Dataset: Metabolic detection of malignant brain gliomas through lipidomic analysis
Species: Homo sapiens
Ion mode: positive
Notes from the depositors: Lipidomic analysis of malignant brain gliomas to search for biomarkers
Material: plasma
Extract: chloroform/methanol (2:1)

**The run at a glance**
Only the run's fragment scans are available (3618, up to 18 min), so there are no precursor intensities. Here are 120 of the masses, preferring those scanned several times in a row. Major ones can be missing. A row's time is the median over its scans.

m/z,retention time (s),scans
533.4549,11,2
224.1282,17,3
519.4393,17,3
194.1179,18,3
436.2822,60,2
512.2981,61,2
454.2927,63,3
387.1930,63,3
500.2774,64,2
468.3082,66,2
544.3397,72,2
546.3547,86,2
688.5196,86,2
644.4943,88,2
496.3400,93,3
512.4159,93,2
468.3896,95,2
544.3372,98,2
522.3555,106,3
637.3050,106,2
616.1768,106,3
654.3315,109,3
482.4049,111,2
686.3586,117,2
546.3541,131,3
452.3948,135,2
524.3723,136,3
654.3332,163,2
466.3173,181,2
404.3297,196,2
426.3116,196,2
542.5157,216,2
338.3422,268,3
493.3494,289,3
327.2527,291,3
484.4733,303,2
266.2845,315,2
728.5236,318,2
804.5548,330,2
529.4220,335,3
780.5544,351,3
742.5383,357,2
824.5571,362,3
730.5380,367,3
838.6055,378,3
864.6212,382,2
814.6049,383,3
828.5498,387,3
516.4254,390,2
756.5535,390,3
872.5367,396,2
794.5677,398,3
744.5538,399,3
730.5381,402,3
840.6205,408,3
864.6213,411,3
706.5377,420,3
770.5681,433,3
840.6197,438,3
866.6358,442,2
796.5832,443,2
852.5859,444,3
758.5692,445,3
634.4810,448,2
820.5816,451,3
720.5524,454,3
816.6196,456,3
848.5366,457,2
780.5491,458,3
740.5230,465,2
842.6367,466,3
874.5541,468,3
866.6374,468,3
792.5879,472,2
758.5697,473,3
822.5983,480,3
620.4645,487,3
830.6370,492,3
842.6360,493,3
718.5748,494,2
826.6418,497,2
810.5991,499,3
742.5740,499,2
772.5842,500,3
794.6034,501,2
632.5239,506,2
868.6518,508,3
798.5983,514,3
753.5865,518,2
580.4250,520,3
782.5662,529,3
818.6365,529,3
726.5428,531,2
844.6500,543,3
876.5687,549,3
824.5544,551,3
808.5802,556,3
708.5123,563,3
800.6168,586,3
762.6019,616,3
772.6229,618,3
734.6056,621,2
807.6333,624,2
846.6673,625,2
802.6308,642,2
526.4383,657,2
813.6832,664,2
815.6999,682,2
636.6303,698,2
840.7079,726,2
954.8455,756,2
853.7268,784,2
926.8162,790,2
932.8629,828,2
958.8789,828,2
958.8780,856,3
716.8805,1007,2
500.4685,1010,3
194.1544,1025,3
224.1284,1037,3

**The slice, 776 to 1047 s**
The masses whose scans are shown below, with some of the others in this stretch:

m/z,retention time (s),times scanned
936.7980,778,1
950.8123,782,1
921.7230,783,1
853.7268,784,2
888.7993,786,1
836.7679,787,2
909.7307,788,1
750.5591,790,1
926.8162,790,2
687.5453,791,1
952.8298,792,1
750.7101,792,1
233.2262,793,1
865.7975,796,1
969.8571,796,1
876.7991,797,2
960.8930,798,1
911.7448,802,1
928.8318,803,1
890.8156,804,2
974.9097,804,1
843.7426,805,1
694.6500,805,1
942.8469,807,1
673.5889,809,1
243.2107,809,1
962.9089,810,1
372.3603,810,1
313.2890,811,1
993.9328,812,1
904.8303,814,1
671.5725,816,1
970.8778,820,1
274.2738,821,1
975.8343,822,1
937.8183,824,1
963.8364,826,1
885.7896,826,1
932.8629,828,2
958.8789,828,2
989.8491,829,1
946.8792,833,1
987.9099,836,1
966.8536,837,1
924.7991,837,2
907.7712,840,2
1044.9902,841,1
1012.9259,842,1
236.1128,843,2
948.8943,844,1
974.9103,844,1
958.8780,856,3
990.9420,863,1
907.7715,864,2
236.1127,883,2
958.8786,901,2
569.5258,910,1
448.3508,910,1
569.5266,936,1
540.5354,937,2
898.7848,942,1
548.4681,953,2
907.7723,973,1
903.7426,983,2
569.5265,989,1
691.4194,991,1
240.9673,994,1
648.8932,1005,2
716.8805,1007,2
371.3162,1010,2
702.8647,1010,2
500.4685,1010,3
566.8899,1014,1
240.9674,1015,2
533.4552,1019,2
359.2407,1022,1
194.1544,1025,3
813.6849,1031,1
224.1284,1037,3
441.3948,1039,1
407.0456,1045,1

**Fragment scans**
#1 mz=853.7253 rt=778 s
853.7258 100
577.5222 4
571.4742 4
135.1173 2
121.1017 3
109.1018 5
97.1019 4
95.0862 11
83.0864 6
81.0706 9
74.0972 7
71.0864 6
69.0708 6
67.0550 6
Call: C53H98NaO6+; most likely C53H98O6 as [M+Na]+. No structure assigned. Class: Glycerolipids.
Peak formulas, by exact mass: 67.0550 C5H7+; 69.0708 C5H9+; 71.0864 C5H11+; 81.0706 C6H9+; 83.0864 C6H11+; 95.0862 C7H11+; 97.1019 C7H13+; 109.1018 C8H13+; 121.1017 C9H13+; 135.1173 C10H15+; 577.5222 C37H69O4+; 853.7258 precursor

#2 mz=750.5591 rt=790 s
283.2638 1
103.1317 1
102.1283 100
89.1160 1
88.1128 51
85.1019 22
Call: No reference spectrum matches. No confident formula. Low-mass fragments fit 102.1283 C6H16N+, 88.1128 C5H14N+, 85.1019 C6H13+.

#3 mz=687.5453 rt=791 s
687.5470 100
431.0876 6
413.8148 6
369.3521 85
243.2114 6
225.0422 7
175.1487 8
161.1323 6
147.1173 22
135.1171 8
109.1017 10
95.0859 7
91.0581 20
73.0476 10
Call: Probably CE 18:2, C45H76O2, as [M+K]+. Another ion of the same compound would help confirm this.
Peak formulas, by exact mass: 95.0859 C7H11+; 109.1017 C8H13+; 135.1171 C10H15+; 147.1173 C11H15+; 161.1323 C12H17+; 175.1487 C13H19+; 243.2114 C18H27+; 369.3521 C27H45+; 687.5470 precursor

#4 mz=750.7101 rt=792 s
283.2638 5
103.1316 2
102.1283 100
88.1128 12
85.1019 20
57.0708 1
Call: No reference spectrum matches. Tentative formulas, best first: C51H92NO2+ 0.90. If C51H92NO2+: assigned ions: 283.2638 C18H35O2+, 85.1019 C6H13+.

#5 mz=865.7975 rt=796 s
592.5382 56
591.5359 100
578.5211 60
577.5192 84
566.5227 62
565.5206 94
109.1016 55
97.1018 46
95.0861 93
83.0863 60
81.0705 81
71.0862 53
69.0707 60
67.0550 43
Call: Best ion formula, uncertain: C53H105N2O6+. Another ion of the same compound would help confirm this.
Peak formulas, by exact mass: 67.0550 C5H7+; 69.0707 C5H9+; 71.0862 C5H11+; 81.0705 C6H9+; 83.0863 C6H11+; 95.0861 C7H11+; 97.1018 C7H13+; 109.1016 C8H13+; 565.5206 C36H69O4+

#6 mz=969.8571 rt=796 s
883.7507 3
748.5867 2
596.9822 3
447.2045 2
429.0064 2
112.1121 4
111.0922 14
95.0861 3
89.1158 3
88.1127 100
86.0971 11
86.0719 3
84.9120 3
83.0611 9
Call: Best ion formula, uncertain: C61H113N2O6+. Another ion of the same compound would help confirm this.
Peak formulas, by exact mass: 83.0611 C4H7N2+; 86.0971 C5H12N+; 88.1127 C5H14N+; 111.0922 C6H11N2+

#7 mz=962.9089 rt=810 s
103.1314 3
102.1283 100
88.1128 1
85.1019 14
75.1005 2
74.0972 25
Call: Best ion formula, uncertain: C61H120NO6+. A better scan would help confirm this.
Peak formulas, by exact mass: 85.1019 C6H13+

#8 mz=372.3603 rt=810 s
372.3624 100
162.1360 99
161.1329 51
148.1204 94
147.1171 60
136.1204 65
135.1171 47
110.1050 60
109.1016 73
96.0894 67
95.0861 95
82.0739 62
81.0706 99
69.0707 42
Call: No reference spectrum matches. No confident formula. Low-mass fragments fit 161.1329 C12H17+, 147.1171 C11H15+, 135.1171 C10H15+, 109.1016 C8H13+, 95.0861 C7H11+, 81.0706 C6H9+, 69.0707 C5H9+.

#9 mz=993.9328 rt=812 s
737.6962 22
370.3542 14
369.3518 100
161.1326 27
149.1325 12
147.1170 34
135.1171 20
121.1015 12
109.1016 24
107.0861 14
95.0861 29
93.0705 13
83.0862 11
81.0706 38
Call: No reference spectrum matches. No confident formula. Low-mass fragments fit 161.1326 C12H17+, 149.1325 C11H17+, 147.1170 C11H15+, 135.1171 C10H15+, 121.1015 C9H13+, 109.1016 C8H13+, 107.0861 C8H11+, 95.0861 C7H11+, 93.0705 C7H9+, 83.0862 C6H11+, 81.0706 C6H9+.

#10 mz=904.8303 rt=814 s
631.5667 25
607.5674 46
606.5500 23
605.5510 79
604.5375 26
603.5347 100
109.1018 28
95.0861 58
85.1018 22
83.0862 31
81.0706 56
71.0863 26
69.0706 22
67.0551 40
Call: The ion is C57H110NO6+.
Peak formulas, by exact mass: 67.0551 C5H7+; 69.0706 C5H9+; 71.0863 C5H11+; 81.0706 C6H9+; 83.0862 C6H11+; 85.1018 C6H13+; 95.0861 C7H11+; 109.1018 C8H13+; 605.5510 C39H73O4+; 606.5500 C38H72NO4+; 607.5674 C39H75O4+; 631.5667 C41H75O4+

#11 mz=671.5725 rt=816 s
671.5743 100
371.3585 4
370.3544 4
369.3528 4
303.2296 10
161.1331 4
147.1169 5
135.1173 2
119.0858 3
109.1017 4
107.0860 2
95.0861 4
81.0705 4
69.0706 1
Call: C45H76NaO2+; most likely C45H76O2 as [M+Na]+. No structure assigned. Class: Steroids and steroid derivatives. A better scan would help confirm this.
Peak formulas, by exact mass: 69.0706 C5H9+; 81.0705 C6H9+; 95.0861 C7H11+; 107.0860 C8H11+; 109.1017 C8H13+; 119.0858 C9H11+; 135.1173 C10H15+; 147.1169 C11H15+; 161.1331 C12H17+; 303.2296 C18H32NaO2+; 369.3528 C27H45+; 671.5743 precursor

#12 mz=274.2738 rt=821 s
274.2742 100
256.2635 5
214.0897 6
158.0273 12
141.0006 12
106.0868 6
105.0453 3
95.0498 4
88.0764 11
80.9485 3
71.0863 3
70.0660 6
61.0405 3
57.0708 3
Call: The ion is C16H36NO2+.

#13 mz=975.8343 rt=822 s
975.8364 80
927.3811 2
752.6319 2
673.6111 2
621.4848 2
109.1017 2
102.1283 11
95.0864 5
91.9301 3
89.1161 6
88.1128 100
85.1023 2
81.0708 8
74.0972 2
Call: The ion is C62H112NaO6+. Another ion of the same compound would help confirm this. Much of the strong signal is not assigned to this ion.

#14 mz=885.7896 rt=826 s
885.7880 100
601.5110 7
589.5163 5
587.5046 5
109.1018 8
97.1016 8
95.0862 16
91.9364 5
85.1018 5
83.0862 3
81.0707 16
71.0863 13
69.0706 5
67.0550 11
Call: Best ion formula, uncertain: C55H106NaO6+.
Peak formulas, by exact mass: 67.0550 C5H7+; 69.0706 C5H9+; 71.0863 C5H11+; 81.0707 C6H9+; 83.0862 C6H11+; 85.1018 C6H13+; 95.0862 C7H11+; 97.1016 C7H13+; 109.1018 C8H13+; 587.5046 C36H68NaO4+; 885.7880 precursor

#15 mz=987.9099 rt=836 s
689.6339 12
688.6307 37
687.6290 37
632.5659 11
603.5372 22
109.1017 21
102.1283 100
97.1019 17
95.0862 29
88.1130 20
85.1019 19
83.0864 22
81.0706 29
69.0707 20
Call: The ion is C63H120NO6+. What was isolated is the M+1 isotope of that ion.

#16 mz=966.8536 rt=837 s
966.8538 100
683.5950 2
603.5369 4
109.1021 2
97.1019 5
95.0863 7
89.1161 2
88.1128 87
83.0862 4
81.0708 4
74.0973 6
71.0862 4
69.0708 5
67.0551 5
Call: Best ion formula, uncertain: C61H114NaO6+. What was isolated is the M+1 isotope of that ion.

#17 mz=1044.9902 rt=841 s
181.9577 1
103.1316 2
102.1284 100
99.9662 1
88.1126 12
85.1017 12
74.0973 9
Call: Best ion formula, uncertain: C67H130NO6+.
Peak formulas, by exact mass: 85.1017 C6H13+

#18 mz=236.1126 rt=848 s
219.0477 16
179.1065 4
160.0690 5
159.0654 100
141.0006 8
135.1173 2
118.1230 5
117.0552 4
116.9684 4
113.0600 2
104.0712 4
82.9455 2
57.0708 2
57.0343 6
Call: [M+NH4]+ of C9H14O6; probably triacetin, CC(=O)OCC(COC(C)=O)OC(C)=O or a near isomer.
Peak formulas, by exact mass: 57.0343 C3H5O+ (C6H13NO5 lost); 117.0552 C5H9O3+ (C4H9NO3 lost); 159.0654 C7H11O4+ (C2H7NO2 lost)
Ranked candidates for C9H14O6 [M+NH4]+: triacetin, CC(=O)OCC(COC(C)=O)OC(C)=O: 41%; 1,1-diacetyloxypropan-2-yl acetate, CC(=O)OC(C)C(OC(C)=O)OC(C)=O: 4%; other: 55%

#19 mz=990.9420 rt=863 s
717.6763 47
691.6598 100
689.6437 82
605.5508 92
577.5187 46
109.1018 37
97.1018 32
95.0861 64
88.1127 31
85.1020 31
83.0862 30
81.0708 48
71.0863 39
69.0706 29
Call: The ion is C63H124NO6+.
Peak formulas, by exact mass: 69.0706 C5H9+; 71.0863 C5H11+; 81.0708 C6H9+; 83.0862 C6H11+; 85.1020 C6H13+; 95.0861 C7H11+; 97.1018 C7H13+; 109.1018 C8H13+; 605.5508 C39H73O4+; 717.6763 C47H89O4+

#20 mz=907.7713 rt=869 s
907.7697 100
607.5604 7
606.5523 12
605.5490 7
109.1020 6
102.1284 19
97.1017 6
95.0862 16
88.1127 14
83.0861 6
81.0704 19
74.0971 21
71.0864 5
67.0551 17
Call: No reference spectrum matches. No confident formula. Low-mass fragments fit 109.1020 C8H13+, 102.1284 C6H16N+, 97.1017 C7H13+, 95.0862 C7H11+, 88.1127 C5H14N+, 83.0861 C6H11+, 81.0704 C6H9+, 74.0971 C4H12N+, 71.0864 C5H11+, 67.0551 C5H7+.

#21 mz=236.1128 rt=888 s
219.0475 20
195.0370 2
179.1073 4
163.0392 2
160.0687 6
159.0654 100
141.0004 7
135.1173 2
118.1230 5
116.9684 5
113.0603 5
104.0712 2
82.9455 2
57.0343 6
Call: [M+NH4]+ of C9H14O6; probably triacetin, CC(=O)OCC(COC(C)=O)OC(C)=O or a near isomer.
Peak formulas, by exact mass: 57.0343 C3H5O+ (C6H13NO5 lost); 113.0603 C6H9O2+ (C3H9NO4 lost); 159.0654 C7H11O4+ (C2H7NO2 lost)
Ranked candidates for C9H14O6 [M+NH4]+: triacetin, CC(=O)OCC(COC(C)=O)OC(C)=O: 41%; 1,1-diacetyloxypropan-2-yl acetate, CC(=O)OC(C)C(OC(C)=O)OC(C)=O: 4%; other: 55%

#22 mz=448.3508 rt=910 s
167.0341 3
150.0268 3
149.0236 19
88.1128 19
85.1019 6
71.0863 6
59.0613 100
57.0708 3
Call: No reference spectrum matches. No confident formula. Low-mass fragments fit 88.1128 C5H14N+, 85.1019 C6H13+, 71.0863 C5H11+, 59.0613 C2H7N2+.

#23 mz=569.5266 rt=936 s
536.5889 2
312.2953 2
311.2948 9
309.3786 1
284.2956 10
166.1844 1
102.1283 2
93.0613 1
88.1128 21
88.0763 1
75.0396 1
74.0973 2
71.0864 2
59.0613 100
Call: Best ion formula, uncertain: C34H69N2O4+. Another ion of the same compound would help confirm this.
Peak formulas, by exact mass: 59.0613 C2H7N2+; 88.1128 C5H14N+; 284.2956 C18H38NO+; 311.2948 C20H39O2+

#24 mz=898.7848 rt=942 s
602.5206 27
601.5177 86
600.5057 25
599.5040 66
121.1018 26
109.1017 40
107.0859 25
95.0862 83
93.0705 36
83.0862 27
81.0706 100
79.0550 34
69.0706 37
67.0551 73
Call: Lipid: TG 54:5 (C57H100O6, [M+NH4]+). Only the total of carbons and double bonds is known.
Peak formulas, by exact mass: 67.0551 C5H7+; 69.0706 C5H9+; 79.0550 C6H7+; 81.0706 C6H9+; 83.0862 C6H11+; 93.0705 C7H9+; 95.0862 C7H11+; 107.0859 C8H11+; 109.1017 C8H13+; 121.1018 C9H13+; 599.5040 C39H67O4+

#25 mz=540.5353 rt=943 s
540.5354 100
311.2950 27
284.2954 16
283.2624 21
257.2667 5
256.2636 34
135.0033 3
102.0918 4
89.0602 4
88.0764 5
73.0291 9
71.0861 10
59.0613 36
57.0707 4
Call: The ion is C34H70NO3+.
Peak formulas, by exact mass: 57.0707 C4H9+; 71.0861 C5H11+; 73.0291 C3H5O2+; 256.2636 C16H34NO+; 284.2954 C18H38NO+; 311.2950 C20H39O2+; 540.5354 precursor

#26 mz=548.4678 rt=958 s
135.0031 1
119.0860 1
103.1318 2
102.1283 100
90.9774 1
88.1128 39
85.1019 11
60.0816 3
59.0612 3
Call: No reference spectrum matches. Tentative formulas, best first: C34H62NO4+ 0.84. If C34H62NO4+: assigned ions: 102.1283 C6H16N+, 88.1128 C5H14N+, 85.1019 C6H13+.

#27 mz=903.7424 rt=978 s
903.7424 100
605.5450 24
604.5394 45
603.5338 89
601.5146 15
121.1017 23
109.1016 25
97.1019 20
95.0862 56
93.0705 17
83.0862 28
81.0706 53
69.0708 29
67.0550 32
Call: C57H100NaO6+; most likely C57H100O6 as [M+Na]+. No structure assigned.
Peak formulas, by exact mass: 67.0550 C5H7+; 69.0708 C5H9+; 81.0706 C6H9+; 83.0862 C6H11+; 93.0705 C7H9+; 95.0862 C7H11+; 97.1019 C7H13+; 109.1016 C8H13+; 121.1017 C9H13+; 603.5338 C37H72NaO4+; 903.7424 precursor

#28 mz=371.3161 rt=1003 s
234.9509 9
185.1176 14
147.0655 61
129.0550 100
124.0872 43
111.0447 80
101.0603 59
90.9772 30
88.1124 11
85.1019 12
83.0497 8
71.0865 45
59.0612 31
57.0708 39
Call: Tentatively Di(2-ethylhexyl) adipate, CCCCC(CC)COC(=O)CCCCC(=O)OCC(CC)CCCC (C22H42O4, [M+H]+).
Peak formulas, by exact mass: 57.0708 C4H9+; 71.0865 C5H11+; 83.0497 C5H7O+; 85.1019 C6H13+; 101.0603 C5H9O2+; 111.0447 C6H7O2+; 129.0550 C6H9O3+; 147.0655 C6H11O4+; 185.1176 C10H17O3+ (C12H26O lost)
Ranked candidates for C22H42O4 [M+H]+: Di(2-ethylhexyl) adipate, CCCCC(CC)COC(=O)CCCCC(=O)OCC(CC)CCCC: 57%; other: 43%

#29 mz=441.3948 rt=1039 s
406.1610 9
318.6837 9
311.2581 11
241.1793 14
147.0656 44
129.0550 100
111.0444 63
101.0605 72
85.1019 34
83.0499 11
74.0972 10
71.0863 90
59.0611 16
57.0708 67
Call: C27H53O4+; most likely C27H52O4 as [M+H]+. No structure assigned. Class: Fatty Acyls.
Peak formulas, by exact mass: 57.0708 C4H9+; 71.0863 C5H11+; 83.0499 C5H7O+; 85.1019 C6H13+; 101.0605 C5H9O2+; 111.0444 C6H7O2+; 129.0550 C6H9O3+; 147.0656 C6H11O4+; 311.2581 C19H35O3+ (C8H18O lost)
Ranked candidates for C27H52O4 [M+H]+: CCCCCCCCCCCCCOC(=O)CCCCC(=O)OCCCCCCCC (in silico): 14%; other: 86%

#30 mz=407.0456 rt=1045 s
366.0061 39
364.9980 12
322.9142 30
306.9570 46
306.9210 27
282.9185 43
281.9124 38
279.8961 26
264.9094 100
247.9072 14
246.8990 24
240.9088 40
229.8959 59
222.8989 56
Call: Likely inorganic or metal-containing ion.

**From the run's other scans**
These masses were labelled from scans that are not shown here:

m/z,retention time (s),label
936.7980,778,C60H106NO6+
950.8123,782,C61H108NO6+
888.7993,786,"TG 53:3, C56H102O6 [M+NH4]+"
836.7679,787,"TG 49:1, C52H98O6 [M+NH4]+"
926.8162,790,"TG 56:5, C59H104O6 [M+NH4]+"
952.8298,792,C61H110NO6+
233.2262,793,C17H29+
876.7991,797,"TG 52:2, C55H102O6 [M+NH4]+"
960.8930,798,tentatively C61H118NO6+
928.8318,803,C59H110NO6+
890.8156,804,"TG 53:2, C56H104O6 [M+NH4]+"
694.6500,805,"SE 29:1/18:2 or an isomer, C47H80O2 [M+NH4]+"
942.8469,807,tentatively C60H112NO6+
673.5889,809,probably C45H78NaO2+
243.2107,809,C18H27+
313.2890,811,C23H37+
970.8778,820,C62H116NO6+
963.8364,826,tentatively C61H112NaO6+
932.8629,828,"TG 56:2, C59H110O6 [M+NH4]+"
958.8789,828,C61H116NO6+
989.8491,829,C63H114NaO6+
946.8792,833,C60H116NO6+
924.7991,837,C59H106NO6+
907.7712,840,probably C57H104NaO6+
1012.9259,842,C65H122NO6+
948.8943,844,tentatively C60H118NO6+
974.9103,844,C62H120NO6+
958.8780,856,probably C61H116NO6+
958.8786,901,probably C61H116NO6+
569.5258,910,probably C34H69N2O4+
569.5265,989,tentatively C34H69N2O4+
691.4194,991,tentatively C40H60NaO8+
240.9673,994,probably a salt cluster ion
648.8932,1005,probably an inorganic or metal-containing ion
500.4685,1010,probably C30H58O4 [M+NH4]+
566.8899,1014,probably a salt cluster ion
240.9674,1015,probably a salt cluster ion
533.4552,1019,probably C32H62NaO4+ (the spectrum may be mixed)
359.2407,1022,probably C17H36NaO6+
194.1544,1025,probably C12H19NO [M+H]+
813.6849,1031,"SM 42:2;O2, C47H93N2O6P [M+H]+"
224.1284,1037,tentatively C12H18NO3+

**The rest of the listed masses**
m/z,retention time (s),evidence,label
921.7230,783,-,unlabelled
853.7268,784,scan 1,probably C53H98O6 [M+Na]+
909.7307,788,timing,probably [M+K]+ of the molecule that gives 888.7993 (TG 53:3)
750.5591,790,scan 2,unlabelled
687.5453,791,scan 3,"likely CE 18:2, C45H76O2 [M+K]+"
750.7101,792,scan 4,unlabelled
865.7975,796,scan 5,tentatively C53H105N2O6+
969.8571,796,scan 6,tentatively C61H113N2O6+
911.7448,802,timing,probably [M+K]+ of the molecule that gives 890.8156 (TG 53:2)
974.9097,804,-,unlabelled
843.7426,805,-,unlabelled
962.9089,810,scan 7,tentatively C61H120NO6+
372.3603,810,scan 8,unlabelled
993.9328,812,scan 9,unlabelled
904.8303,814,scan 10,C57H110NO6+
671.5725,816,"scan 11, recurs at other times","probably C45H76O2 [M+Na]+ (perhaps background, or a peak's tail)"
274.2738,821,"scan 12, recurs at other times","probably C16H36NO2+ (perhaps background, or a peak's tail)"
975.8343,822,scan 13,probably C62H112NaO6+ (the spectrum may be mixed)
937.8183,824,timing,probably [M+Na]+ of the molecule that gives 932.8629 (TG 56:2)
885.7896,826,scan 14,tentatively C55H106NaO6+
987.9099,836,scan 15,perhaps an isotope peak of C63H120NO6+
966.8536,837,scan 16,perhaps an isotope peak of C61H114NaO6+
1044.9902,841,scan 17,tentatively C67H130NO6+
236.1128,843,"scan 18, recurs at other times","likely triacetin or an isomer, C9H14O6 [M+NH4]+ (perhaps background, or a peak's tail)"
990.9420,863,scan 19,C63H124NO6+
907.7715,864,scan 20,unlabelled
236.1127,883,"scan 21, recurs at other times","likely triacetin or an isomer, C9H14O6 [M+NH4]+ (perhaps background, or a peak's tail)"
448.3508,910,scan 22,unlabelled
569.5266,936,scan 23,tentatively C34H69N2O4+
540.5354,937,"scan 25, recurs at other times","C34H70NO3+ (perhaps background, or a peak's tail)"
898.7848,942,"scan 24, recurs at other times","TG 54:5, C57H100O6 [M+NH4]+ (perhaps background, or a peak's tail)"
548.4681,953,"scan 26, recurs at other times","unlabelled (perhaps background, or a peak's tail)"
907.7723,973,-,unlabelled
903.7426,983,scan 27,probably C57H100O6 [M+Na]+
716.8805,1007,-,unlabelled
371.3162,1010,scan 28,"tentatively Di(2-ethylhexyl) adipate, C22H42O4 [M+H]+, usually a lab contaminant"
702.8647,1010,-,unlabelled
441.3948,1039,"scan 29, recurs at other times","probably C27H52O4 [M+H]+ (perhaps background, or a peak's tail)"
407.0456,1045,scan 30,probably an inorganic or metal-containing ion

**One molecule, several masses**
- At 786 s, 2 masses probably come from one molecule, TG 53:3 (C56H102O6): 888.7993 [M+NH4]+ and 909.7307 [M+K]+.
- At 804 s, 2 masses probably come from one molecule, TG 53:2 (C56H104O6): 890.8156 [M+NH4]+ and 911.7448 [M+K]+.
- At 828 s, 2 masses probably come from one molecule, TG 56:2 (C59H110O6): 932.8629 [M+NH4]+ and 937.8183 [M+Na]+.